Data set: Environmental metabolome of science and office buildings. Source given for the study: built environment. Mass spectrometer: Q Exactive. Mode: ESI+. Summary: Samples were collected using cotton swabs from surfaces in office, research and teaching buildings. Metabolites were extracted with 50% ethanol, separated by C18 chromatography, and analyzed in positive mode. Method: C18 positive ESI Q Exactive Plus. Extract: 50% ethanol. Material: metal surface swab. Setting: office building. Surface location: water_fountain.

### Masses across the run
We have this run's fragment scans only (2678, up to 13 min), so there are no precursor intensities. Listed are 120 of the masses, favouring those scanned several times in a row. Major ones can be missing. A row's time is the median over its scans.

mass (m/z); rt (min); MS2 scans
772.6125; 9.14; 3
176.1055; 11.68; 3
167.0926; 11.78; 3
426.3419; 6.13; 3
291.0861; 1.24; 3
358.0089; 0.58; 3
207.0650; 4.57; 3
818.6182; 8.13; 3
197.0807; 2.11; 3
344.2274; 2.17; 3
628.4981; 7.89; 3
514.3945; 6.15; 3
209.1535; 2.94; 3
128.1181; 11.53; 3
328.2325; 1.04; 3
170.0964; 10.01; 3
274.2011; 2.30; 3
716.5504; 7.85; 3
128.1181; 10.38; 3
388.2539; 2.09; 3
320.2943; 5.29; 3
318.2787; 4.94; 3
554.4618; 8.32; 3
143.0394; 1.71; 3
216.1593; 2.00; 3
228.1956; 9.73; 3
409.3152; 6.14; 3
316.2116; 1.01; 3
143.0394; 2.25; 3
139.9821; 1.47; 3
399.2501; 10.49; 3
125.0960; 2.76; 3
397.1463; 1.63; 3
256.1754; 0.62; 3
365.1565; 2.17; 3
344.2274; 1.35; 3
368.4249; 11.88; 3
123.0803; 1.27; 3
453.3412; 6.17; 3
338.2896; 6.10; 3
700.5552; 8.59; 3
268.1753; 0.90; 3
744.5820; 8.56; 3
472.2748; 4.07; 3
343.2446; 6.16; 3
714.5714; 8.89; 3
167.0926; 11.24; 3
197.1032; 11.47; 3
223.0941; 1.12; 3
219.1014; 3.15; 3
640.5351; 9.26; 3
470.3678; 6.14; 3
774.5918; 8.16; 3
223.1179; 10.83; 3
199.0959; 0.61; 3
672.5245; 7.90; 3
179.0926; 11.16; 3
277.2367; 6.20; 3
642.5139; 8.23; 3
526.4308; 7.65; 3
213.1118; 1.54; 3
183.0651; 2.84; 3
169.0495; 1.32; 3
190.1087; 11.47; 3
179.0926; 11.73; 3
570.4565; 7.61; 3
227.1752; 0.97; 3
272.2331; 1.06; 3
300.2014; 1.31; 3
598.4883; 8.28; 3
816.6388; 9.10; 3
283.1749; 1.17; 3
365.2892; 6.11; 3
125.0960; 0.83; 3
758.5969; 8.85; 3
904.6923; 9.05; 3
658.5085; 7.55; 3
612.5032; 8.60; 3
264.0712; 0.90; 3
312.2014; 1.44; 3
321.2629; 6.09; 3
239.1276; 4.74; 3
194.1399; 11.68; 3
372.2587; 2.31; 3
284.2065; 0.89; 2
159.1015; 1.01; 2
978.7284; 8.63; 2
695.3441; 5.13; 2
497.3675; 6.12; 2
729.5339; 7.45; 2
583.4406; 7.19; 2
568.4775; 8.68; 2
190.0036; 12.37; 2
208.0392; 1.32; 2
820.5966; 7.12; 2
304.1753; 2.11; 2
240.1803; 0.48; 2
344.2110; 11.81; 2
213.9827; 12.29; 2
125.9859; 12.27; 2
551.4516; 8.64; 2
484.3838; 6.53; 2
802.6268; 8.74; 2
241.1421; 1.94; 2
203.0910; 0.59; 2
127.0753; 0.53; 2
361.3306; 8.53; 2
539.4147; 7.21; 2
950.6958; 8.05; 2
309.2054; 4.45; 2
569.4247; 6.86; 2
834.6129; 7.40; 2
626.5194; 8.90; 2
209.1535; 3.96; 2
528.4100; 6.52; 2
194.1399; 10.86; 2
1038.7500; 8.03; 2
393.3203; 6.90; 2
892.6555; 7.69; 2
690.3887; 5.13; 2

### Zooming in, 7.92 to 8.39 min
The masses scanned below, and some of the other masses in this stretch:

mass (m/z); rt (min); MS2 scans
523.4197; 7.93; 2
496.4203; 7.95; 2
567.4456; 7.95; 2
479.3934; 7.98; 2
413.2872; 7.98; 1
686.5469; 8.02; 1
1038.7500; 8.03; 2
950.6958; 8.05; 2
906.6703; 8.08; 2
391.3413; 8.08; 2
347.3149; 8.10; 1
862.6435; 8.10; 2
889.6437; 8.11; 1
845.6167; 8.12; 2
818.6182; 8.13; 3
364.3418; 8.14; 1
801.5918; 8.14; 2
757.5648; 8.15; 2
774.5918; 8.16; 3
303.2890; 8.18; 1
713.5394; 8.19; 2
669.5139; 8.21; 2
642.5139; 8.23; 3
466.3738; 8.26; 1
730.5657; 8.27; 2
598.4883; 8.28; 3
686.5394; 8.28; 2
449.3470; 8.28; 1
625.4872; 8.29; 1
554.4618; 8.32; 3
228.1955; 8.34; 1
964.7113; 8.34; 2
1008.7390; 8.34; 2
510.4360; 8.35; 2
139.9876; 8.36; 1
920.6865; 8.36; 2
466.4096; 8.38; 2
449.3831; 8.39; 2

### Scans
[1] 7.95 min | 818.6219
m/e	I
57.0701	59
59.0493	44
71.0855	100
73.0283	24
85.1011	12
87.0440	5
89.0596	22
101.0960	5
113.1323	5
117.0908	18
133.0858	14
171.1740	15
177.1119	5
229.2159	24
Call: Ion C41H88NO14+, likely [M+NH4]+ of C41H84O14; structure open. A better scan would help confirm this. Estimated probability 0.71.
Peak assignments: 229.2159 C14H29O2+ | 177.1119 C8H17O4+ | 171.1740 C11H23O+ | 117.0908 C6H13O2+ | 113.1323 C8H17+ | 101.0960 C6H13O+ | 89.0596 C4H9O2+ | 87.0440 C4H7O2+ | 85.1011 C6H13+ | 73.0283 C3H5O2+ | 71.0855 C5H11+ | 59.0493 C3H7O+ | 57.0701 C4H9+
Candidates for C41H84O14 [M+NH4]+, with the chance of each: CCCCCCCCCCCCOCC(C)OCC(C)OCC(C)OCCOCCOCCOCCOCCOCCOCCOCCOCCOCCO (in silico) 0.11 | CCCCCCCCCCCCCCCOCCOCCOCCOCCOCCOCCOCCOCCOCCOCCOCCOCCOCCO 0.03 | other 0.86

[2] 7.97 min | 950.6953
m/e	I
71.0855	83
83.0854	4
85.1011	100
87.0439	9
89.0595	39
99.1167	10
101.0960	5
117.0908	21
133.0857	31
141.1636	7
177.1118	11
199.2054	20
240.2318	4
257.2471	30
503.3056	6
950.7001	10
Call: Ion formula probably C47H100NO17+. A better scan would help confirm this. Estimated probability 0.68.
Peak assignments: 950.7001 precursor | 503.3056 C22H47O12+ | 257.2471 C16H33O2+ | 240.2318 C15H30NO+ | 199.2054 C13H27O+ | 177.1118 C8H17O4+ | 141.1636 C10H21+ | 117.0908 C6H13O2+ | 101.0960 C6H13O+ | 99.1167 C7H15+ | 89.0595 C4H9O2+ | 87.0439 C4H7O2+ | 85.1011 C6H13+ | 83.0854 C6H11+ | 71.0855 C5H11+

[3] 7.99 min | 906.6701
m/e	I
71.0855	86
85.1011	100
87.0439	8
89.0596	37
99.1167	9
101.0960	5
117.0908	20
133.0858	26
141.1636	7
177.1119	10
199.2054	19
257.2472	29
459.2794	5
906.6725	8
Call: Ion C45H96NO16+, likely [M+NH4]+ of C45H92O16; structure open. Estimated probability 0.87. Likely class: Organooxygen compounds.
Peak assignments: 906.6725 precursor | 459.2794 C20H43O11+ | 257.2472 C16H33O2+ | 199.2054 C13H27O+ | 177.1119 C8H17O4+ | 141.1636 C10H21+ | 117.0908 C6H13O2+ | 101.0960 C6H13O+ | 99.1167 C7H15+ | 89.0596 C4H9O2+ | 87.0439 C4H7O2+ | 85.1011 C6H13+ | 71.0855 C5H11+
Candidates for C45H92O16 [M+NH4]+, with the chance of each: CCCCCCCCCCOCC(C)OCC(C)OCC(C)OCC(C)OCC(C)OCCOCCOCCOCCOCCOCCOCCOCCOCCOCCO (in silico) 0.22 | other 0.78

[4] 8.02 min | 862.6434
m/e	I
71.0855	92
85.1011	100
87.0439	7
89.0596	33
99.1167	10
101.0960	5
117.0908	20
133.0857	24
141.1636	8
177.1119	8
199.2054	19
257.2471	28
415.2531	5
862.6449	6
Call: Ion formula probably C43H92NO15+. Estimated probability 0.72.
Peak assignments: 862.6449 precursor | 415.2531 C18H39O10+ | 257.2471 C16H33O2+ | 199.2054 C13H27O+ | 177.1119 C8H17O4+ | 141.1636 C10H21+ | 117.0908 C6H13O2+ | 101.0960 C6H13O+ | 99.1167 C7H15+ | 89.0596 C4H9O2+ | 87.0439 C4H7O2+ | 85.1011 C6H13+ | 71.0855 C5H11+
Candidates for C43H88O15 [M+NH4]+, with the chance of each: CCCCCCCCCCOCC(C)OCC(C)OCC(C)OCC(C)OCC(C)OCCOCCOCCOCCOCCOCCOCCOCCOCCO (in silico) 0.22 | other 0.78

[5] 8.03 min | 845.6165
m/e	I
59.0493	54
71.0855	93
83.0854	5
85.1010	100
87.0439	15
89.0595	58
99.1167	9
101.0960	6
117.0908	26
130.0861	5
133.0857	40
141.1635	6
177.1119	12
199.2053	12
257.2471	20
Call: The ion is C43H89O15+. Estimated probability 0.91. Likely class: Organooxygen compounds.
Peak assignments: 257.2471 C16H33O2+ | 199.2053 C13H27O+ | 177.1119 C8H17O4+ | 141.1635 C10H21+ | 117.0908 C6H13O2+ | 101.0960 C6H13O+ | 99.1167 C7H15+ | 89.0595 C4H9O2+ | 87.0439 C4H7O2+ | 85.1010 C6H13+ | 83.0854 C6H11+ | 71.0855 C5H11+ | 59.0493 C3H7O+

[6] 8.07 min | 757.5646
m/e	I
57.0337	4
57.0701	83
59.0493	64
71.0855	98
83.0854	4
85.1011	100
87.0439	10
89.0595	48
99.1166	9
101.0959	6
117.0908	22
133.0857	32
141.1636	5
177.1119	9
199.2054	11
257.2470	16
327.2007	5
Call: Ion C39H81O13+, likely [M+H]+ of C39H80O13; structure open. Estimated probability 0.90. Likely class: Organooxygen compounds.
Peak assignments: 327.2007 C14H31O8+ | 257.2470 C16H33O2+ | 199.2054 C13H27O+ | 177.1119 C8H17O4+ | 141.1636 C10H21+ | 117.0908 C6H13O2+ | 101.0959 C6H13O+ | 99.1166 C7H15+ | 89.0595 C4H9O2+ | 87.0439 C4H7O2+ | 85.1011 C6H13+ | 83.0854 C6H11+ | 71.0855 C5H11+ | 59.0493 C3H7O+ | 57.0701 C4H9+ | 57.0337 C3H5O+

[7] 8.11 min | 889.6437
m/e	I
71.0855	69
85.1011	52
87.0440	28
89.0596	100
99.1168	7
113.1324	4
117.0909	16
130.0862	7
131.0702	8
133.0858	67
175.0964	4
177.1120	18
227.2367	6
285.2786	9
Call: Comes out with scan 3, and the two masses fit one molecule, C45H92O16, as [M+NH4]+ there and [M+H]+ here. So this ion is probably C45H93O16+.
Peak assignments: 285.2786 C18H37O2+ | 227.2367 C15H31O+ | 177.1120 C8H17O4+ | 175.0964 C8H15O4+ | 131.0702 C6H11O3+ | 117.0909 C6H13O2+ | 113.1324 C8H17+ | 99.1168 C7H15+ | 89.0596 C4H9O2+ | 87.0440 C4H7O2+ | 85.1011 C6H13+ | 71.0855 C5H11+

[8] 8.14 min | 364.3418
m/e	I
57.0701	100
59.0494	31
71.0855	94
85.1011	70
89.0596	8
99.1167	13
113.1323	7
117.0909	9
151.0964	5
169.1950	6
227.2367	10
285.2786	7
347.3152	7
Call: Ion C20H46NO4+, likely [M+NH4]+ of C20H42O4; structure open. Estimated probability 0.94. Likely class: Organooxygen compounds.
Peak assignments: 347.3152 C20H43O4+ loss of NH3 | 285.2786 C18H37O2+ | 169.1950 C12H25+ | 151.0964 C6H15O4+ | 117.0909 C6H13O2+ | 113.1323 C8H17+ | 99.1167 C7H15+ | 85.1011 C6H13+ | 71.0855 C5H11+ | 59.0494 C3H7O+ | 57.0701 C4H9+

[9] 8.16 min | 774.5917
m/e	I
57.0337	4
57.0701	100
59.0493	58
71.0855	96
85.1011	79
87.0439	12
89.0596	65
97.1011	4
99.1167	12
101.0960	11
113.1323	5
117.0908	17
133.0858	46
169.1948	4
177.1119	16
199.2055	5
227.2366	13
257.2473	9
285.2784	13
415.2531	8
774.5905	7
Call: Elutes with scan 6, and the two masses fit one molecule, C39H80O13, as [M+H]+ there and [M+NH4]+ here. That would make the ion C39H84NO13+.
Peak assignments: 774.5905 precursor | 415.2531 C18H39O10+ | 285.2784 C18H37O2+ | 257.2473 C16H33O2+ | 227.2366 C15H31O+ | 199.2055 C13H27O+ | 177.1119 C8H17O4+ | 169.1948 C12H25+ | 117.0908 C6H13O2+ | 113.1323 C8H17+ | 101.0960 C6H13O+ | 99.1167 C7H15+ | 97.1011 C7H13+ | 89.0596 C4H9O2+ | 87.0439 C4H7O2+ | 85.1011 C6H13+ | 71.0855 C5H11+ | 59.0493 C3H7O+ | 57.0701 C4H9+ | 57.0337 C3H5O+
Candidates for C39H80O13 [M+NH4]+, with the chance of each: CCCCCCCCCCCCCCCOCCOCCOCCOCCOCCOCCOCCOCCOCCOCCOCCOCCO 0.08 | CCCCCCCCCCCCCOCC(C)OCC(C)OCCOCCOCCOCCOCCOCCOCCOCCOCCOCCO (in silico) 0.03 | CCCCCCCCCCCCOCC(C)OCC(C)OCC(C)OCCOCCOCCOCCOCCOCCOCCOCCOCCO (in silico) 0.03 | other 0.86

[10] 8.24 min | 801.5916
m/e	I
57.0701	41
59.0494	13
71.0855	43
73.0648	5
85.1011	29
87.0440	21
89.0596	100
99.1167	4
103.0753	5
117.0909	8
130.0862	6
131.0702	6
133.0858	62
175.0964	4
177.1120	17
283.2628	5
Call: This mass peaks at the same time as that of scan 1, and the two masses fit one molecule, C41H84O14, as [M+NH4]+ there and [M+H]+ here. So this ion is probably C41H85O14+.
Peak assignments: 283.2628 C18H35O2+ | 177.1120 C8H17O4+ | 175.0964 C8H15O4+ | 131.0702 C6H11O3+ | 117.0909 C6H13O2+ | 103.0753 C5H11O2+ | 99.1167 C7H15+ | 89.0596 C4H9O2+ | 87.0440 C4H7O2+ | 85.1011 C6H13+ | 73.0648 C4H9O+ | 71.0855 C5H11+ | 59.0494 C3H7O+ | 57.0701 C4H9+

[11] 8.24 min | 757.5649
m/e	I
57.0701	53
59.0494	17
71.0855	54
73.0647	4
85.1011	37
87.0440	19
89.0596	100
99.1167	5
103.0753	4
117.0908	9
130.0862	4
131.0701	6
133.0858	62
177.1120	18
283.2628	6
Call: The ion is C39H81O13+. Estimated probability 0.97. Likely class: Organooxygen compounds.
Peak assignments: 283.2628 C18H35O2+ | 177.1120 C8H17O4+ | 131.0701 C6H11O3+ | 117.0908 C6H13O2+ | 103.0753 C5H11O2+ | 99.1167 C7H15+ | 89.0596 C4H9O2+ | 87.0440 C4H7O2+ | 85.1011 C6H13+ | 73.0647 C4H9O+ | 71.0855 C5H11+ | 59.0494 C3H7O+ | 57.0701 C4H9+

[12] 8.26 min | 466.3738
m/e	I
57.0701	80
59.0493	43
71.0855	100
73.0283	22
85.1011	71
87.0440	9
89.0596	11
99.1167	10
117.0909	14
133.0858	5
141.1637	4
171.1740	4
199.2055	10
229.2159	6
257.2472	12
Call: Ion C24H52NO7+, likely [M+NH4]+ of C24H48O7; structure open. Estimated probability 0.81.
Peak assignments: 257.2472 C16H33O2+ | 229.2159 C14H29O2+ | 199.2055 C13H27O+ | 171.1740 C11H23O+ | 141.1637 C10H21+ | 117.0909 C6H13O2+ | 99.1167 C7H15+ | 87.0440 C4H7O2+ | 85.1011 C6H13+ | 73.0283 C3H5O2+ | 71.0855 C5H11+ | 59.0493 C3H7O+ | 57.0701 C4H9+

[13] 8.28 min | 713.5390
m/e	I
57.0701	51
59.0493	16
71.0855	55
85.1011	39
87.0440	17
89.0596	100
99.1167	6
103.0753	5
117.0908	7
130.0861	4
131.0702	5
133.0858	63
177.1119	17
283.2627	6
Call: The ion is C37H77O12+. Estimated probability 0.92. Likely class: Organooxygen compounds.
Peak assignments: 283.2627 C18H35O2+ | 177.1119 C8H17O4+ | 131.0702 C6H11O3+ | 117.0908 C6H13O2+ | 103.0753 C5H11O2+ | 99.1167 C7H15+ | 89.0596 C4H9O2+ | 87.0440 C4H7O2+ | 85.1011 C6H13+ | 71.0855 C5H11+ | 59.0493 C3H7O+ | 57.0701 C4H9+

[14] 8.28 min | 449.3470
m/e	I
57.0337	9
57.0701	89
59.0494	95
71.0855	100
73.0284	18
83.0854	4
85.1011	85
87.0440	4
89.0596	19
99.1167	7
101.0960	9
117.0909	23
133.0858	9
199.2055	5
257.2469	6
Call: Comes out with scan 12, and together they fit one molecule, C24H48O7, as [M+NH4]+ there and [M+H]+ here. So this ion is probably C24H49O7+.
Peak assignments: 257.2469 C16H33O2+ | 199.2055 C13H27O+ | 117.0909 C6H13O2+ | 101.0960 C6H13O+ | 99.1167 C7H15+ | 87.0440 C4H7O2+ | 85.1011 C6H13+ | 83.0854 C6H11+ | 73.0284 C3H5O2+ | 71.0855 C5H11+ | 59.0494 C3H7O+ | 57.0701 C4H9+ | 57.0337 C3H5O+
Candidates for C24H50O8 [M+H-H2O]+, with the chance of each: CCCCCCCCCCOCCOCCOCCOCCOCCOCCOCCO 0.20 | OCCOCCOCCOCCCCCCCCCCCCOCCOCCOCCO 0.03 | other 0.77

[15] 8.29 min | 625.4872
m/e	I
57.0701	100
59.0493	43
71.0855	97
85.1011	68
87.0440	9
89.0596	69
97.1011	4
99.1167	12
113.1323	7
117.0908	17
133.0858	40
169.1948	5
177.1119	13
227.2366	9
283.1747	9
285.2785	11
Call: The ion is C33H69O10+. Estimated probability 0.99. Likely class: Organooxygen compounds.
Peak assignments: 285.2785 C18H37O2+ | 283.1747 C12H27O7+ | 227.2366 C15H31O+ | 177.1119 C8H17O4+ | 169.1948 C12H25+ | 117.0908 C6H13O2+ | 113.1323 C8H17+ | 99.1167 C7H15+ | 97.1011 C7H13+ | 89.0596 C4H9O2+ | 87.0440 C4H7O2+ | 85.1011 C6H13+ | 71.0855 C5H11+ | 59.0493 C3H7O+ | 57.0701 C4H9+

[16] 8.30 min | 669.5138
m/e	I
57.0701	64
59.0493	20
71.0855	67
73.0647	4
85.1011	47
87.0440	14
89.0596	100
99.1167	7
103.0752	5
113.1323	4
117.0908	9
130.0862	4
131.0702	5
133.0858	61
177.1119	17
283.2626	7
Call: The ion is C35H73O11+. Estimated probability 0.98. Likely class: Organooxygen compounds.
Peak assignments: 283.2626 C18H35O2+ | 177.1119 C8H17O4+ | 131.0702 C6H11O3+ | 117.0908 C6H13O2+ | 113.1323 C8H17+ | 103.0752 C5H11O2+ | 99.1167 C7H15+ | 89.0596 C4H9O2+ | 87.0440 C4H7O2+ | 85.1011 C6H13+ | 73.0647 C4H9O+ | 71.0855 C5H11+ | 59.0493 C3H7O+ | 57.0701 C4H9+

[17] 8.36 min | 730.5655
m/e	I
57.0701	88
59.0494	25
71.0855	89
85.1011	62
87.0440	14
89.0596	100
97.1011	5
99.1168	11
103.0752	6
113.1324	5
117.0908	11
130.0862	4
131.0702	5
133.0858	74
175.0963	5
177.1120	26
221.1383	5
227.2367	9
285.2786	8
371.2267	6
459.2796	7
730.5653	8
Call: Ion C37H80NO12+, likely [M+NH4]+ of C37H76O12; structure open. Estimated probability 0.98. Likely class: Organooxygen compounds.
Peak assignments: 730.5653 precursor | 459.2796 C20H43O11+ | 371.2267 C16H35O9+ | 285.2786 C18H37O2+ | 227.2367 C15H31O+ | 221.1383 C10H21O5+ | 177.1120 C8H17O4+ | 175.0963 C8H15O4+ | 131.0702 C6H11O3+ | 117.0908 C6H13O2+ | 113.1324 C8H17+ | 103.0752 C5H11O2+ | 99.1168 C7H15+ | 97.1011 C7H13+ | 89.0596 C4H9O2+ | 87.0440 C4H7O2+ | 85.1011 C6H13+ | 71.0855 C5H11+ | 59.0494 C3H7O+ | 57.0701 C4H9+
Candidates for C37H76O12 [M+NH4]+, with the chance of each: CCCCCCCCCCCCOCC(C)OCC(C)OCC(C)OCCOCCOCCOCCOCCOCCOCCOCCO (in silico) 0.12 | CCCCCCCCCCCCCCCOCCOCCOCCOCCOCCOCCOCCOCCOCCOCCOCCO 0.06 | other 0.82

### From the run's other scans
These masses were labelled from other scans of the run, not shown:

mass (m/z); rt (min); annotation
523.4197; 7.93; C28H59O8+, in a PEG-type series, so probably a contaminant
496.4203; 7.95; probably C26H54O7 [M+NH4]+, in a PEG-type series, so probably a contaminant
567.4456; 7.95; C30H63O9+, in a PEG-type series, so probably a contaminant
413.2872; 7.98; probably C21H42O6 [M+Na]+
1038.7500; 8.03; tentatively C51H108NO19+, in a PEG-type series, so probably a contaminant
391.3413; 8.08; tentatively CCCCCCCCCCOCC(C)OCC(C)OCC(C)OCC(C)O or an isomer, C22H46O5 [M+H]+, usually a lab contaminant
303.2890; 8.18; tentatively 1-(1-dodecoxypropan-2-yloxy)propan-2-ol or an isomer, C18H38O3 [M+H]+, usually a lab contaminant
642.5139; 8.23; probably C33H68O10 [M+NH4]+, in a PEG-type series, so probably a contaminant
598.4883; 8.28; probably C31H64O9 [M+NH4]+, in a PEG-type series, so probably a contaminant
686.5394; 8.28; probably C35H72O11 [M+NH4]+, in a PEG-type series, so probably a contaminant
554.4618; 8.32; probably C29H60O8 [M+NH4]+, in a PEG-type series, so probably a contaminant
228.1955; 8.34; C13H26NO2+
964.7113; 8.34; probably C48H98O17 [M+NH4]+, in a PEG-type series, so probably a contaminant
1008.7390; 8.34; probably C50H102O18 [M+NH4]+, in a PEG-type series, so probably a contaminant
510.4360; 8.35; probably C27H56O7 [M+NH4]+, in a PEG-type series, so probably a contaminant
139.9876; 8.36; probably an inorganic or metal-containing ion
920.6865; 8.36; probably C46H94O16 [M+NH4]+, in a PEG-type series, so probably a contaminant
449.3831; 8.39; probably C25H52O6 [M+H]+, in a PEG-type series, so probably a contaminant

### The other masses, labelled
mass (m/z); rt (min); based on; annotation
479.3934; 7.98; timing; probably [M+H]+ of the molecule that gives 496.4203 (C26H54O7), in a PEG-type series, so probably a contaminant
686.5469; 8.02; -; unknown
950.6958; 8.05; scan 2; tentatively C47H100NO17+, in a PEG-type series, so probably a contaminant
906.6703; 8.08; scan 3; probably C45H92O16 [M+NH4]+, in a PEG-type series, so probably a contaminant
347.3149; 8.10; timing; probably [M+H]+ of the molecule that gives 364.3418 (C20H42O4), in a PEG-type series, so probably a contaminant
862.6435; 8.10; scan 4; tentatively C43H92NO15+, in a PEG-type series, so probably a contaminant
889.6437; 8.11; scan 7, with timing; probably [M+H]+ of the molecule that gives 906.6703 (C45H92O16), in a PEG-type series, so probably a contaminant
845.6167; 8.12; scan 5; C43H89O15+, in a PEG-type series, so probably a contaminant
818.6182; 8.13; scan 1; probably C41H84O14 [M+NH4]+, in a PEG-type series, so probably a contaminant
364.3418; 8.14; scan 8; probably C20H42O4 [M+NH4]+, in a PEG-type series, so probably a contaminant
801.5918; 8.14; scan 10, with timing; probably [M+H]+ of the molecule that gives 818.6182 (C41H84O14), in a PEG-type series, so probably a contaminant
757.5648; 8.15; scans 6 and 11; probably C39H80O13 [M+H]+, in a PEG-type series, so probably a contaminant
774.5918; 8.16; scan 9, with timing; probably [M+NH4]+ of the molecule that gives 757.5648 (C39H80O13), in a PEG-type series, so probably a contaminant
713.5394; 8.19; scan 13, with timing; probably [M+H]+ of the molecule that gives 730.5657 (C37H76O12), in a PEG-type series, so probably a contaminant
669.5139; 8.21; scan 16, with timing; probably [M+H]+ of the molecule that gives 686.5394 (C35H72O11), in a PEG-type series, so probably a contaminant
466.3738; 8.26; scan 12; probably C24H48O7 [M+NH4]+
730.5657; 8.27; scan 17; probably C37H76O12 [M+NH4]+, in a PEG-type series, so probably a contaminant
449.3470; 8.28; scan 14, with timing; probably [M+H]+ of the molecule that gives 466.3738 (C24H48O7)
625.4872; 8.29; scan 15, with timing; probably [M+H]+ of the molecule that gives 642.5139 (C33H68O10), in a PEG-type series, so probably a contaminant
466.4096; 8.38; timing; probably [M+NH4]+ of the molecule that gives 449.3831 (C25H52O6), in a PEG-type series, so probably a contaminant

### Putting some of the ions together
- At 7.95 min, 2 masses probably come from one molecule, C26H54O7, in a PEG-type series, so probably a contaminant: 496.4203 [M+NH4]+ and 479.3934 [M+H]+.
- At 8.08 min, 2 masses probably come from one molecule, C45H92O16, in a PEG-type series, so probably a contaminant: 906.6703 [M+NH4]+ and 889.6437 [M+H]+.
- At 8.13 min, 2 masses probably come from one molecule, C41H84O14, in a PEG-type series, so probably a contaminant: 818.6182 [M+NH4]+ and 801.5918 [M+H]+.
- At 8.14 min, 2 masses probably come from one molecule, C20H42O4, in a PEG-type series, so probably a contaminant: 364.3418 [M+NH4]+ and 347.3149 [M+H]+.
- At 8.15 min, 2 masses probably come from one molecule, C39H80O13, in a PEG-type series, so probably a contaminant: 757.5648 [M+H]+ and 774.5918 [M+NH4]+.
- At 8.23 min, 2 masses probably come from one molecule, C33H68O10, in a PEG-type series, so probably a contaminant: 642.5139 [M+NH4]+ and 625.4872 [M+H]+.
- At 8.26 min, 2 masses probably come from one molecule, C24H48O7: 466.3738 [M+NH4]+ and 449.3470 [M+H]+.
- At 8.27 min, 2 masses probably come from one molecule, C37H76O12, in a PEG-type series, so probably a contaminant: 730.5657 [M+NH4]+ and 713.5394 [M+H]+.
- At 8.28 min, 2 masses probably come from one molecule, C35H72O11, in a PEG-type series, so probably a contaminant: 686.5394 [M+NH4]+ and 669.5139 [M+H]+.
- At 8.39 min, 2 masses probably come from one molecule, C25H52O6, in a PEG-type series, so probably a contaminant: 449.3831 [M+H]+ and 466.4096 [M+NH4]+.